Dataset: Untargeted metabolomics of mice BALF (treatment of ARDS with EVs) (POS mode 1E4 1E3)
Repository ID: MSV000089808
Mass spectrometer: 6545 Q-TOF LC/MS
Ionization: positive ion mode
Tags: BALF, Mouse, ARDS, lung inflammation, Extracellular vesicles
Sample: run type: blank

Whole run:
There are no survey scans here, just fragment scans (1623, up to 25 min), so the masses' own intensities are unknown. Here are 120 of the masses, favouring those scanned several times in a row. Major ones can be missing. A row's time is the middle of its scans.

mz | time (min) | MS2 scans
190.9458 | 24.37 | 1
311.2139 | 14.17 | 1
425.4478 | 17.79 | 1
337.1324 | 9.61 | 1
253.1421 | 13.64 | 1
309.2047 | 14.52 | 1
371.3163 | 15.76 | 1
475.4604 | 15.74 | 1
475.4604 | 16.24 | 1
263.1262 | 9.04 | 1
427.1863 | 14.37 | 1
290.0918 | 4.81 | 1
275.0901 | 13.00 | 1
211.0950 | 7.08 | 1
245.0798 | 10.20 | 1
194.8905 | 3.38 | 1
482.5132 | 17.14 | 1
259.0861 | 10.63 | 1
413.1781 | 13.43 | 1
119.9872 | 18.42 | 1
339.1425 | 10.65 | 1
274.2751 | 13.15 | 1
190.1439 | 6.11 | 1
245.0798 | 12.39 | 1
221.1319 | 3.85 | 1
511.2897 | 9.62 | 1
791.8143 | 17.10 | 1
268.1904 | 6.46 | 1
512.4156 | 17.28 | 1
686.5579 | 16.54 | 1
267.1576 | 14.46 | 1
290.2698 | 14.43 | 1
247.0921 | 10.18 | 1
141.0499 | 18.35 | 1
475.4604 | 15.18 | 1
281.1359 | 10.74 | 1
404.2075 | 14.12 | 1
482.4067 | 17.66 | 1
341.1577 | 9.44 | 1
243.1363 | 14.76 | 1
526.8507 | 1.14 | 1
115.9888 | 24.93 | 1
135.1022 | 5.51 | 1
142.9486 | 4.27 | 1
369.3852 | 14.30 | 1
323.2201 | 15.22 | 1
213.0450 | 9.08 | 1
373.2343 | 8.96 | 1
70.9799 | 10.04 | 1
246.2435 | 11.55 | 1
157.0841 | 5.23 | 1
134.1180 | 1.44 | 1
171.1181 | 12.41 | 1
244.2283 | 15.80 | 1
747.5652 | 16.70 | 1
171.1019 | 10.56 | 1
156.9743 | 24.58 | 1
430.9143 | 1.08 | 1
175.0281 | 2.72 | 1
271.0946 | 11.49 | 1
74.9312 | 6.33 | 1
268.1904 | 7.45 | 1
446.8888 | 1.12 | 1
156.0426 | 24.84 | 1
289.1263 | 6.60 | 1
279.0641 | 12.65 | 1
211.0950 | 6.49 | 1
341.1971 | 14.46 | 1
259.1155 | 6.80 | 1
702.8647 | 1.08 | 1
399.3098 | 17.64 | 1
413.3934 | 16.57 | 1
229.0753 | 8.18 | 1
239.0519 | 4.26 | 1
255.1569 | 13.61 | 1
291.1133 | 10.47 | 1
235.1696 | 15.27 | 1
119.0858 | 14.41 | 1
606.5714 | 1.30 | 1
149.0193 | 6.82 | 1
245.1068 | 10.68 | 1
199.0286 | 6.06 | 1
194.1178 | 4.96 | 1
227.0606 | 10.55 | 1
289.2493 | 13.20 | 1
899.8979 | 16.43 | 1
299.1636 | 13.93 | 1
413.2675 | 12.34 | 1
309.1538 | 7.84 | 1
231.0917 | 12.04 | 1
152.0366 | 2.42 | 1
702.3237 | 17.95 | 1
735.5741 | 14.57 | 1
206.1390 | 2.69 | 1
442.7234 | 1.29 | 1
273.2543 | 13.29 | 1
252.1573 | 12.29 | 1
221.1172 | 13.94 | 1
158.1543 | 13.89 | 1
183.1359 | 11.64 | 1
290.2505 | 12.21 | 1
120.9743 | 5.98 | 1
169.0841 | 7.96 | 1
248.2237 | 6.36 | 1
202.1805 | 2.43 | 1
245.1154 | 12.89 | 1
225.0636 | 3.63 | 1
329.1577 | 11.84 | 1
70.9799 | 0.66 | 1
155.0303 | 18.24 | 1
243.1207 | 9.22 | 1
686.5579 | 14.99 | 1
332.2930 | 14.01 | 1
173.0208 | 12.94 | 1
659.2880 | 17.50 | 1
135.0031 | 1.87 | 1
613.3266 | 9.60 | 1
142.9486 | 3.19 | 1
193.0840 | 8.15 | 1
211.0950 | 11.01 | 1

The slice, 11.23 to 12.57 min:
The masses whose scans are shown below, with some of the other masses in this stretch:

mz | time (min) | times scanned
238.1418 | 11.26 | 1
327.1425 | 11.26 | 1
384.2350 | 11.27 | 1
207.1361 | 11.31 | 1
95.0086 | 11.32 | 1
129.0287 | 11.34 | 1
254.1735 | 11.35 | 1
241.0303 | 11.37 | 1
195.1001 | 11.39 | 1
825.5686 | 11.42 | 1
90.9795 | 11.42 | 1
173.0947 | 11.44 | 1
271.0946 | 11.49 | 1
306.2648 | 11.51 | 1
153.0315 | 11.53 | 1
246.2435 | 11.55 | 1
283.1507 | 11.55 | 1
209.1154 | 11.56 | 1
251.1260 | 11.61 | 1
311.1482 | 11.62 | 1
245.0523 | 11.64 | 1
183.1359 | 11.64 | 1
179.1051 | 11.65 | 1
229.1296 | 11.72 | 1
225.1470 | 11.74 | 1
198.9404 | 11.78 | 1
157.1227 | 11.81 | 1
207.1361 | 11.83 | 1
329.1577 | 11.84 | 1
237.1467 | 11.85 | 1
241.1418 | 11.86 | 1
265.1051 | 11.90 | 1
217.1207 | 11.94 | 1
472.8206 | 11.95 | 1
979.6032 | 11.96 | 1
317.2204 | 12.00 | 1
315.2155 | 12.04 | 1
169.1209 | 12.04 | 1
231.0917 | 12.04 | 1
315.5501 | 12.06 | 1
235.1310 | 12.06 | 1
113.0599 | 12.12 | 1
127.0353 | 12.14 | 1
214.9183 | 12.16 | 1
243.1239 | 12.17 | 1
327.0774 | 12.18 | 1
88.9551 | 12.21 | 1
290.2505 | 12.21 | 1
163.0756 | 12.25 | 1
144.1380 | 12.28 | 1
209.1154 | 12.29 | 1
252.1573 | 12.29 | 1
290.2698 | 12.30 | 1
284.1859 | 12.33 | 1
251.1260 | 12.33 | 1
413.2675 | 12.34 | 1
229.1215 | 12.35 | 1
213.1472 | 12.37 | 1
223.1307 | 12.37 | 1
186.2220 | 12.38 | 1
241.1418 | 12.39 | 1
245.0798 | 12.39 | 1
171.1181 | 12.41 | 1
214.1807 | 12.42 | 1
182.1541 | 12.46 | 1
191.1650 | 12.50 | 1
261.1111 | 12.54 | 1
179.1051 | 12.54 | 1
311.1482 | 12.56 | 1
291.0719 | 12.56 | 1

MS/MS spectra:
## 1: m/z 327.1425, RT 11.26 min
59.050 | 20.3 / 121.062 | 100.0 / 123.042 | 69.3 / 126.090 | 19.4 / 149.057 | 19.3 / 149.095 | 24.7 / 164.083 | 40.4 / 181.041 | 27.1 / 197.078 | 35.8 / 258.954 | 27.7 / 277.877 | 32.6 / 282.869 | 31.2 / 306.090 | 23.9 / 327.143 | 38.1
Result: Best ion formula, uncertain: C14H24NaO7+. The call may need more than this one scan.

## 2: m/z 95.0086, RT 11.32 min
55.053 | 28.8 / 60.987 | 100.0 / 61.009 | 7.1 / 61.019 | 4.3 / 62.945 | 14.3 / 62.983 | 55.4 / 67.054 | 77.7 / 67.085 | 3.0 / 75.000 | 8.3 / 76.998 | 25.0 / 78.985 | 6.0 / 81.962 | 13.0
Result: Mass differences fit H2O to 76.998.

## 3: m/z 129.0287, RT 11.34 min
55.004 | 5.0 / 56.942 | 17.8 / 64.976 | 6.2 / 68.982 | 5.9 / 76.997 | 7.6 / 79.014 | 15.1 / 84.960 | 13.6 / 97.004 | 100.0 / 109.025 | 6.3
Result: Ranked ion formulas (unconfirmed): C4H5N2O3+ 0.48.

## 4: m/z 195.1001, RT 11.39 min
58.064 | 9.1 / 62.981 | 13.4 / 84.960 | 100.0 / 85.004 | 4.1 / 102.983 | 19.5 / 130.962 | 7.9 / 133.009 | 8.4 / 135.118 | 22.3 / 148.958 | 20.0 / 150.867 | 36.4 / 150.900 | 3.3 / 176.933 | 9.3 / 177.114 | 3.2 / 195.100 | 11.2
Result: Unassigned.

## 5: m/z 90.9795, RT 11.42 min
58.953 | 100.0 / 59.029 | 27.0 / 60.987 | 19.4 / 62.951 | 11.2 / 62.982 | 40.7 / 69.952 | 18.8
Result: Likely inorganic or metal-containing ion.

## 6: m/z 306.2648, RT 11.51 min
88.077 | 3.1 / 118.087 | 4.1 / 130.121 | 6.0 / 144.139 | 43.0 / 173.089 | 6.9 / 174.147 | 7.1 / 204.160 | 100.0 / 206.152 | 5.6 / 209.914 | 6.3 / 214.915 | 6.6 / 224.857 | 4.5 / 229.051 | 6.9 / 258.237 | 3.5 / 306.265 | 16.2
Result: Best ion formula, uncertain: C16H36NO4+. Another ion of the same compound would help confirm this.

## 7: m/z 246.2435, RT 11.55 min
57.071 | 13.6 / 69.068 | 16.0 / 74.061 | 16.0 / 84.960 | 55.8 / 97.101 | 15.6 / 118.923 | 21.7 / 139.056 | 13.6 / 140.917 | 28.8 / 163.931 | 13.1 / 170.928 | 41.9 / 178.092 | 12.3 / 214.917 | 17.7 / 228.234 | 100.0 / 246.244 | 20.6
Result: Peaks explained: 228.234 C14H30NO+, 97.101 C7H13+, 74.061 C3H8NO+, 57.071 C4H9+. Best ion formula, uncertain: C14H32NO2+. Much of the strong signal is not assigned to this ion.

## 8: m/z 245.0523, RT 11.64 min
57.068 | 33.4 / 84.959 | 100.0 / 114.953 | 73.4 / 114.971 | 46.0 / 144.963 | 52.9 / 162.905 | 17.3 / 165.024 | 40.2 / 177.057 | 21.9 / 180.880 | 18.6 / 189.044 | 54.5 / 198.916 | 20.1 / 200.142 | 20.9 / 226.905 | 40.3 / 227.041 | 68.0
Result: Mass differences fit H2O to 227.041.

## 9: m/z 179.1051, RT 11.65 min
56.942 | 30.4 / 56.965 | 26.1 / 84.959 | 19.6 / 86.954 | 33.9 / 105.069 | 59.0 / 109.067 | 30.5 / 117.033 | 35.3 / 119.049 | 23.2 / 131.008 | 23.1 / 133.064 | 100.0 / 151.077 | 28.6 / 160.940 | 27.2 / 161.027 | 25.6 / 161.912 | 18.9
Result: Best ion formula, uncertain: C9H16NaO2+. Another ion of the same compound would help confirm this. Much of the strong signal is not assigned to this ion.

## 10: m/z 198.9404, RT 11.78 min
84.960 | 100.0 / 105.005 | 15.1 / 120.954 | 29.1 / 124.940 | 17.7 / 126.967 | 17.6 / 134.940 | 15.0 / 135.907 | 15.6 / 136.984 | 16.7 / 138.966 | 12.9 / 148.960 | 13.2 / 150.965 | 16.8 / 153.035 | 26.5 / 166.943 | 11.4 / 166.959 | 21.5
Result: Mass differences fit C2H2O3 to 124.940.

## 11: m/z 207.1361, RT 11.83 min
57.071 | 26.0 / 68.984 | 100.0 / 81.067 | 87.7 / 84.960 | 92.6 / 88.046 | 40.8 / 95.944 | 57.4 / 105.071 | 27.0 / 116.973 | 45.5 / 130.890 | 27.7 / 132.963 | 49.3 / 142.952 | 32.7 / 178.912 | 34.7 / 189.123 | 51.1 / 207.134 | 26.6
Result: Not annotated.

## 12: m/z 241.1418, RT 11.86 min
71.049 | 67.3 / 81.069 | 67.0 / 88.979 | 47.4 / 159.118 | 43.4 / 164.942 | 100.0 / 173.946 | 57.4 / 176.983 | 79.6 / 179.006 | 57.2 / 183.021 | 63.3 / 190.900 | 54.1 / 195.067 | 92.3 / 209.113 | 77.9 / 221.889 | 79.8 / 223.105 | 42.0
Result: Mass differences fit CH4O to 209.113.

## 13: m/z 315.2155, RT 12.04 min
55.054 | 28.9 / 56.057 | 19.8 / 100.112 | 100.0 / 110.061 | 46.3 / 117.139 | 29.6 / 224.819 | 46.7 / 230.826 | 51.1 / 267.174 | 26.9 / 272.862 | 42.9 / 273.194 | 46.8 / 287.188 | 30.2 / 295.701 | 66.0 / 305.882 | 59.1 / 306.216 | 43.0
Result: No annotation.

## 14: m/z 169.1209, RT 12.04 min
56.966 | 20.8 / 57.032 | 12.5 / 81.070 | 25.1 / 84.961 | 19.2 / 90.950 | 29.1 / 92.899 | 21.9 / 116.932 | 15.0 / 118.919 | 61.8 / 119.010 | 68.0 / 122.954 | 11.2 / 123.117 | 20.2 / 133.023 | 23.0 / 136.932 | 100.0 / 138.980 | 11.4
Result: Not annotated.

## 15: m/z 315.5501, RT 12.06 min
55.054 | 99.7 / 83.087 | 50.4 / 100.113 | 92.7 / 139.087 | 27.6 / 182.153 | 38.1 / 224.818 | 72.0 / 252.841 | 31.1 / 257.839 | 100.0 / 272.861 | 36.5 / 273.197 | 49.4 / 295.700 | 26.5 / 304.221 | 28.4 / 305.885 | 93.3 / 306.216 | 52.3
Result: Unknown.

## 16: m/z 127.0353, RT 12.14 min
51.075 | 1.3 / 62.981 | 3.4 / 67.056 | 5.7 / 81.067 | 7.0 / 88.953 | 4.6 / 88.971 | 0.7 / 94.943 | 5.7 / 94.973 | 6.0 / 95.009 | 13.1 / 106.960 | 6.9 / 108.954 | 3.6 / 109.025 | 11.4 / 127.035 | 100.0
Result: Mass differences fit H2O to 109.025, CH4O to 95.009.

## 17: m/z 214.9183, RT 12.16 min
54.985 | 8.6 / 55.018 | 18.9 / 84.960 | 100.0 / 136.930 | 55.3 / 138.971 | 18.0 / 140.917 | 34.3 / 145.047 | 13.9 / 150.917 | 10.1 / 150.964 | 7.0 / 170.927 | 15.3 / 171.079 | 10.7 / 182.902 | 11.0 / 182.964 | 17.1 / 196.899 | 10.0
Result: Mass differences fit CO2 to 170.927, C2H2O3 to 140.917.

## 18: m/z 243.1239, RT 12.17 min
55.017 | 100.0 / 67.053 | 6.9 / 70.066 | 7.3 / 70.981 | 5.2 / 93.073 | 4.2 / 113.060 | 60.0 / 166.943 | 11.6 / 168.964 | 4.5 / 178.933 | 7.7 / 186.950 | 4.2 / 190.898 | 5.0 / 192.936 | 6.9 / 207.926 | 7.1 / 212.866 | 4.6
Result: Fragments: 113.060 C6H9O2+, 67.053 C5H7+, 55.017 C3H3O+. Best ion formula, uncertain: C12H19O5+.
Candidates for C12H18O5 [M+H]+, with the chance of each:
  1-(2-prop-2-enoyloxypropoxy)propan-2-yl prop-2-enoate, C=CC(=O)OC(C)COCC(C)OC(=O)C=C (7%)
  2-(1-prop-2-enoyloxypropan-2-yloxy)propyl prop-2-enoate, C=CC(=O)OCC(C)OC(C)COC(=O)C=C (4%)
  C=CC(=O)OCC(C)OC(=O)C(=C)CCCO (4%)
  2-(2-prop-2-enoyloxypropoxy)propyl prop-2-enoate, C=CC(=O)OCC(C)OCC(C)OC(=O)C=C (4%)
  other (81%)

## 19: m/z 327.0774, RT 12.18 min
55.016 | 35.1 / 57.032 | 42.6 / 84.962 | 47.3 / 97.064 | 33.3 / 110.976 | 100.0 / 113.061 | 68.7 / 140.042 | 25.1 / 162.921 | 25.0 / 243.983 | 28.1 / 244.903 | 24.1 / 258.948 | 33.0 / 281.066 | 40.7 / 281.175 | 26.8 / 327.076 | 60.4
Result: Unassigned.

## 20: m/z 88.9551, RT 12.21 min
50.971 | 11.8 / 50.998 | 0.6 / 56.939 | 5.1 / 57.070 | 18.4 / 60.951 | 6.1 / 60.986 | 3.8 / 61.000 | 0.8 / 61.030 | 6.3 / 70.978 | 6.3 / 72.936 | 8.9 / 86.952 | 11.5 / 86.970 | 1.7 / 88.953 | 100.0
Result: No annotation.

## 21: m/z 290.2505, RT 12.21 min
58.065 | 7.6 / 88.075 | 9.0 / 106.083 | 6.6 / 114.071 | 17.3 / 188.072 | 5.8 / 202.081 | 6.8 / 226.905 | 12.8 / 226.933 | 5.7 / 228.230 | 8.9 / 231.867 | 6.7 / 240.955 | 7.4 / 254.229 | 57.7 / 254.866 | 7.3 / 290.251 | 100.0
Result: Mass differences fit 2 H2O to 254.229.

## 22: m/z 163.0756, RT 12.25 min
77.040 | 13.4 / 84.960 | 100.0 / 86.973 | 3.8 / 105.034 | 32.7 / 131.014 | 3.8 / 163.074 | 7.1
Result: Peaks explained: 105.034 C7H5O+, 77.040 C6H5+. Composition C10H11O2+; not identified further. Much of the strong signal is not assigned to this ion.

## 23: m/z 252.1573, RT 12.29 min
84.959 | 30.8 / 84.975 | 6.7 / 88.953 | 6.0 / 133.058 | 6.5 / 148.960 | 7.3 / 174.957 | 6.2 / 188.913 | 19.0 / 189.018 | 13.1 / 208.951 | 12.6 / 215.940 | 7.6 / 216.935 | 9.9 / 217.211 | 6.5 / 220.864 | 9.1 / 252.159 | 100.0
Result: Composition C12H23NNaO3+; not identified further. Another ion of the same compound would help confirm this.

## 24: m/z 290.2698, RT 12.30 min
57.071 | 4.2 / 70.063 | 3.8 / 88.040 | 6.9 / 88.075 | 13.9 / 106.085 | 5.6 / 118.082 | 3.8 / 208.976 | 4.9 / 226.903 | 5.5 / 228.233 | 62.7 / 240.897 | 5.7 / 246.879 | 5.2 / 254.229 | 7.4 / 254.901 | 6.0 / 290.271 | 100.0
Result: Best ion formula, uncertain: C16H36NO3+.

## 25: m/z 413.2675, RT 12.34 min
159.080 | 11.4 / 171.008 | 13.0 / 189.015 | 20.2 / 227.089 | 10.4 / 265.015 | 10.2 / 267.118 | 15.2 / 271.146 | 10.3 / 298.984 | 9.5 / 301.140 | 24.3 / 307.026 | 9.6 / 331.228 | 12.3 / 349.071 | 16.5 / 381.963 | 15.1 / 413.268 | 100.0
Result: Fragment formulas: 331.228 C21H31O3+, 301.140 C16H22NaO4+, 189.015 C8H6NaO4+. Best ion formula, uncertain: C24H38NaO4+.

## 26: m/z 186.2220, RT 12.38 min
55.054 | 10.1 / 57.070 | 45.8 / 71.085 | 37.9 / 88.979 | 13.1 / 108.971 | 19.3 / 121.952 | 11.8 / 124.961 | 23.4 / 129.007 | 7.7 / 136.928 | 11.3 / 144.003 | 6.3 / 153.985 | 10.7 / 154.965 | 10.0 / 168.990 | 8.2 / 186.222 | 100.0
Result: Assigned ions: 71.085 C5H11+, 57.070 C4H9+, 55.054 C4H7+. Composition C12H28N+; not identified further.

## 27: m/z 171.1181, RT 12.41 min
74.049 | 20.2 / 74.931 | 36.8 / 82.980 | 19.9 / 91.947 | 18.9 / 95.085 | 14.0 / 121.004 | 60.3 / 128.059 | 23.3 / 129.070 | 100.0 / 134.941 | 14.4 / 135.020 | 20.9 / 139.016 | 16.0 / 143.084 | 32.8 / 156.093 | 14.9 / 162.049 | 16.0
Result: Mass differences fit C3H6 to 129.070.

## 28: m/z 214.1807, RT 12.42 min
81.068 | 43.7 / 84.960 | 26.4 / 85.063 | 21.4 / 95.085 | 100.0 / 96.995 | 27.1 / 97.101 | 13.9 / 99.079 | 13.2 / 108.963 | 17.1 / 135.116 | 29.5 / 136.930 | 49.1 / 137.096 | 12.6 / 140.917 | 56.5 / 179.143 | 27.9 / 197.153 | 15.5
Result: Fragments: 179.143 C12H19O+, 135.116 C10H15+, 95.085 C7H11+, 85.063 C5H9O+. Composition C12H24NO2+; not identified further.

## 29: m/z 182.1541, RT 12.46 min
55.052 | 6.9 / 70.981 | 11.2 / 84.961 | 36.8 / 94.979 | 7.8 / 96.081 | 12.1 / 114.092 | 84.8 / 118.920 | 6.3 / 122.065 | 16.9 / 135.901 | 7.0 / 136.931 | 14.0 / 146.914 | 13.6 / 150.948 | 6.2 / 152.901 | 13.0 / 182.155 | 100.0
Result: Assigned product ions: 114.092 C6H12NO+, 96.081 C6H10N+. C11H20NO+; most likely C11H19NO as [M+H]+. No structure assigned.

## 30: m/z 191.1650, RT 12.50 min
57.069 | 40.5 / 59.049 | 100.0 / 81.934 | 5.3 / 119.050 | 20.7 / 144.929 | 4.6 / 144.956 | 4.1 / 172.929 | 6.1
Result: Fragments: 59.049 C3H7O+, 57.069 C4H9+. C10H23O3+; most likely C10H22O3 as [M+H]+. No structure assigned.
Candidates for C10H22O3 [M+H]+, with the chance of each:
  1-(1-butoxypropan-2-yloxy)propan-2-ol, CCCCOCC(C)OCC(C)O (24%)
  2-(2-butoxypropoxy)propan-1-ol, CCCCOC(C)COC(C)CO (5%)
  3-(3-butoxypropoxy)propan-1-ol, CCCCOCCCOCCCO (in silico) (3%)
  other (68%)

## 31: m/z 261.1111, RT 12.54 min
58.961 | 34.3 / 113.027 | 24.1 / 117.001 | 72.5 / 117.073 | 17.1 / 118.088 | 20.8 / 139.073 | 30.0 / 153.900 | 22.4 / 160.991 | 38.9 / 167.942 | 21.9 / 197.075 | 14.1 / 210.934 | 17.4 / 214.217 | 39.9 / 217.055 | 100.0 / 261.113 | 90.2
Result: No confident match or formula.

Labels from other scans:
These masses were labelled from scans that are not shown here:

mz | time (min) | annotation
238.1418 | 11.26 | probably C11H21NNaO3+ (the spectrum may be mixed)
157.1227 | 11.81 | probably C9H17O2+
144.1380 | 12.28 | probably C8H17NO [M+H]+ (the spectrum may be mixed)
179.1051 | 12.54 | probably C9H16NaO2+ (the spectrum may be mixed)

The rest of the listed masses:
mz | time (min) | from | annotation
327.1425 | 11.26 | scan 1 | tentatively C14H24NaO7+
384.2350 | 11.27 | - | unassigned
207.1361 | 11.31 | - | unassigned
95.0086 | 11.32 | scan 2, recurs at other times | unassigned (perhaps background, or a peak's tail)
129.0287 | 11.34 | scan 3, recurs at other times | unassigned (perhaps background, or a peak's tail)
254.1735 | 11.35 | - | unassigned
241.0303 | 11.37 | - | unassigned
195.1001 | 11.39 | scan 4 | unassigned
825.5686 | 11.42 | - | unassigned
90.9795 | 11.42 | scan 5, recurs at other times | probably an inorganic or metal-containing ion (perhaps background, or a peak's tail)
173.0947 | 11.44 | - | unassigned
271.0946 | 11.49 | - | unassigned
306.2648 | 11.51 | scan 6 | tentatively C16H36NO4+
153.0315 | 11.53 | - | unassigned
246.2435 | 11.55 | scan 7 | tentatively C14H32NO2+ (the spectrum may be mixed)
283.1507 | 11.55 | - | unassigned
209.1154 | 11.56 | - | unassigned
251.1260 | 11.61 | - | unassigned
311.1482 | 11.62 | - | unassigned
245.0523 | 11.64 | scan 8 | unassigned
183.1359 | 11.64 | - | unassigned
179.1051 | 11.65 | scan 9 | tentatively C9H16NaO2+ (the spectrum may be mixed)
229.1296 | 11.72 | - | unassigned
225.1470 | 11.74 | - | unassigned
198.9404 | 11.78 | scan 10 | unassigned
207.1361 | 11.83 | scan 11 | unassigned
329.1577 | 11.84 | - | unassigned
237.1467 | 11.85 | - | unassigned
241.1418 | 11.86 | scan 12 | unassigned
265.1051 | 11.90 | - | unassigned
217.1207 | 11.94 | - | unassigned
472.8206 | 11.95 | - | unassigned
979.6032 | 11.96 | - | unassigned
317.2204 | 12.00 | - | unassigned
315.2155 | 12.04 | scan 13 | unassigned
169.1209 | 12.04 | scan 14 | unassigned
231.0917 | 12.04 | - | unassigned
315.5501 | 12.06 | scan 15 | unassigned
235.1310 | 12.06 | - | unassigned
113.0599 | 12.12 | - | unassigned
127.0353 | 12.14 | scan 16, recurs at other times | unassigned (perhaps background, or a peak's tail)
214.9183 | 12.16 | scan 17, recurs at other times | unassigned (perhaps background, or a peak's tail)
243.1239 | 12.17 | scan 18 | tentatively C12H19O5+
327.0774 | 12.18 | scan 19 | unassigned
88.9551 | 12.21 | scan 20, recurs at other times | unassigned (perhaps background, or a peak's tail)
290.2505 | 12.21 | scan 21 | unassigned
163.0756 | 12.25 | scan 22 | probably C10H11O2+ (the spectrum may be mixed)
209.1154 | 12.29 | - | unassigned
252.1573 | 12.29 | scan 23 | probably C12H23NNaO3+
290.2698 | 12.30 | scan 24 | tentatively C16H36NO3+
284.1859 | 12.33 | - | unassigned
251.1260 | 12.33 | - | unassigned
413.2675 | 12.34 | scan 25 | tentatively C24H38NaO4+
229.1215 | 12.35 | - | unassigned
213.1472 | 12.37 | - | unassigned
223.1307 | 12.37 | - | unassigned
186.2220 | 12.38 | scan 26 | probably C12H28N+
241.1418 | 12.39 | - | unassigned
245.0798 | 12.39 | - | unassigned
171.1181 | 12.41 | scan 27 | unassigned
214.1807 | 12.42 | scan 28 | C12H24NO2+
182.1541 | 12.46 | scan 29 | probably C11H19NO [M+H]+
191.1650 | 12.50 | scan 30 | probably C10H22O3 [M+H]+
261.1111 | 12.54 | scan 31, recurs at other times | unassigned (perhaps background, or a peak's tail)
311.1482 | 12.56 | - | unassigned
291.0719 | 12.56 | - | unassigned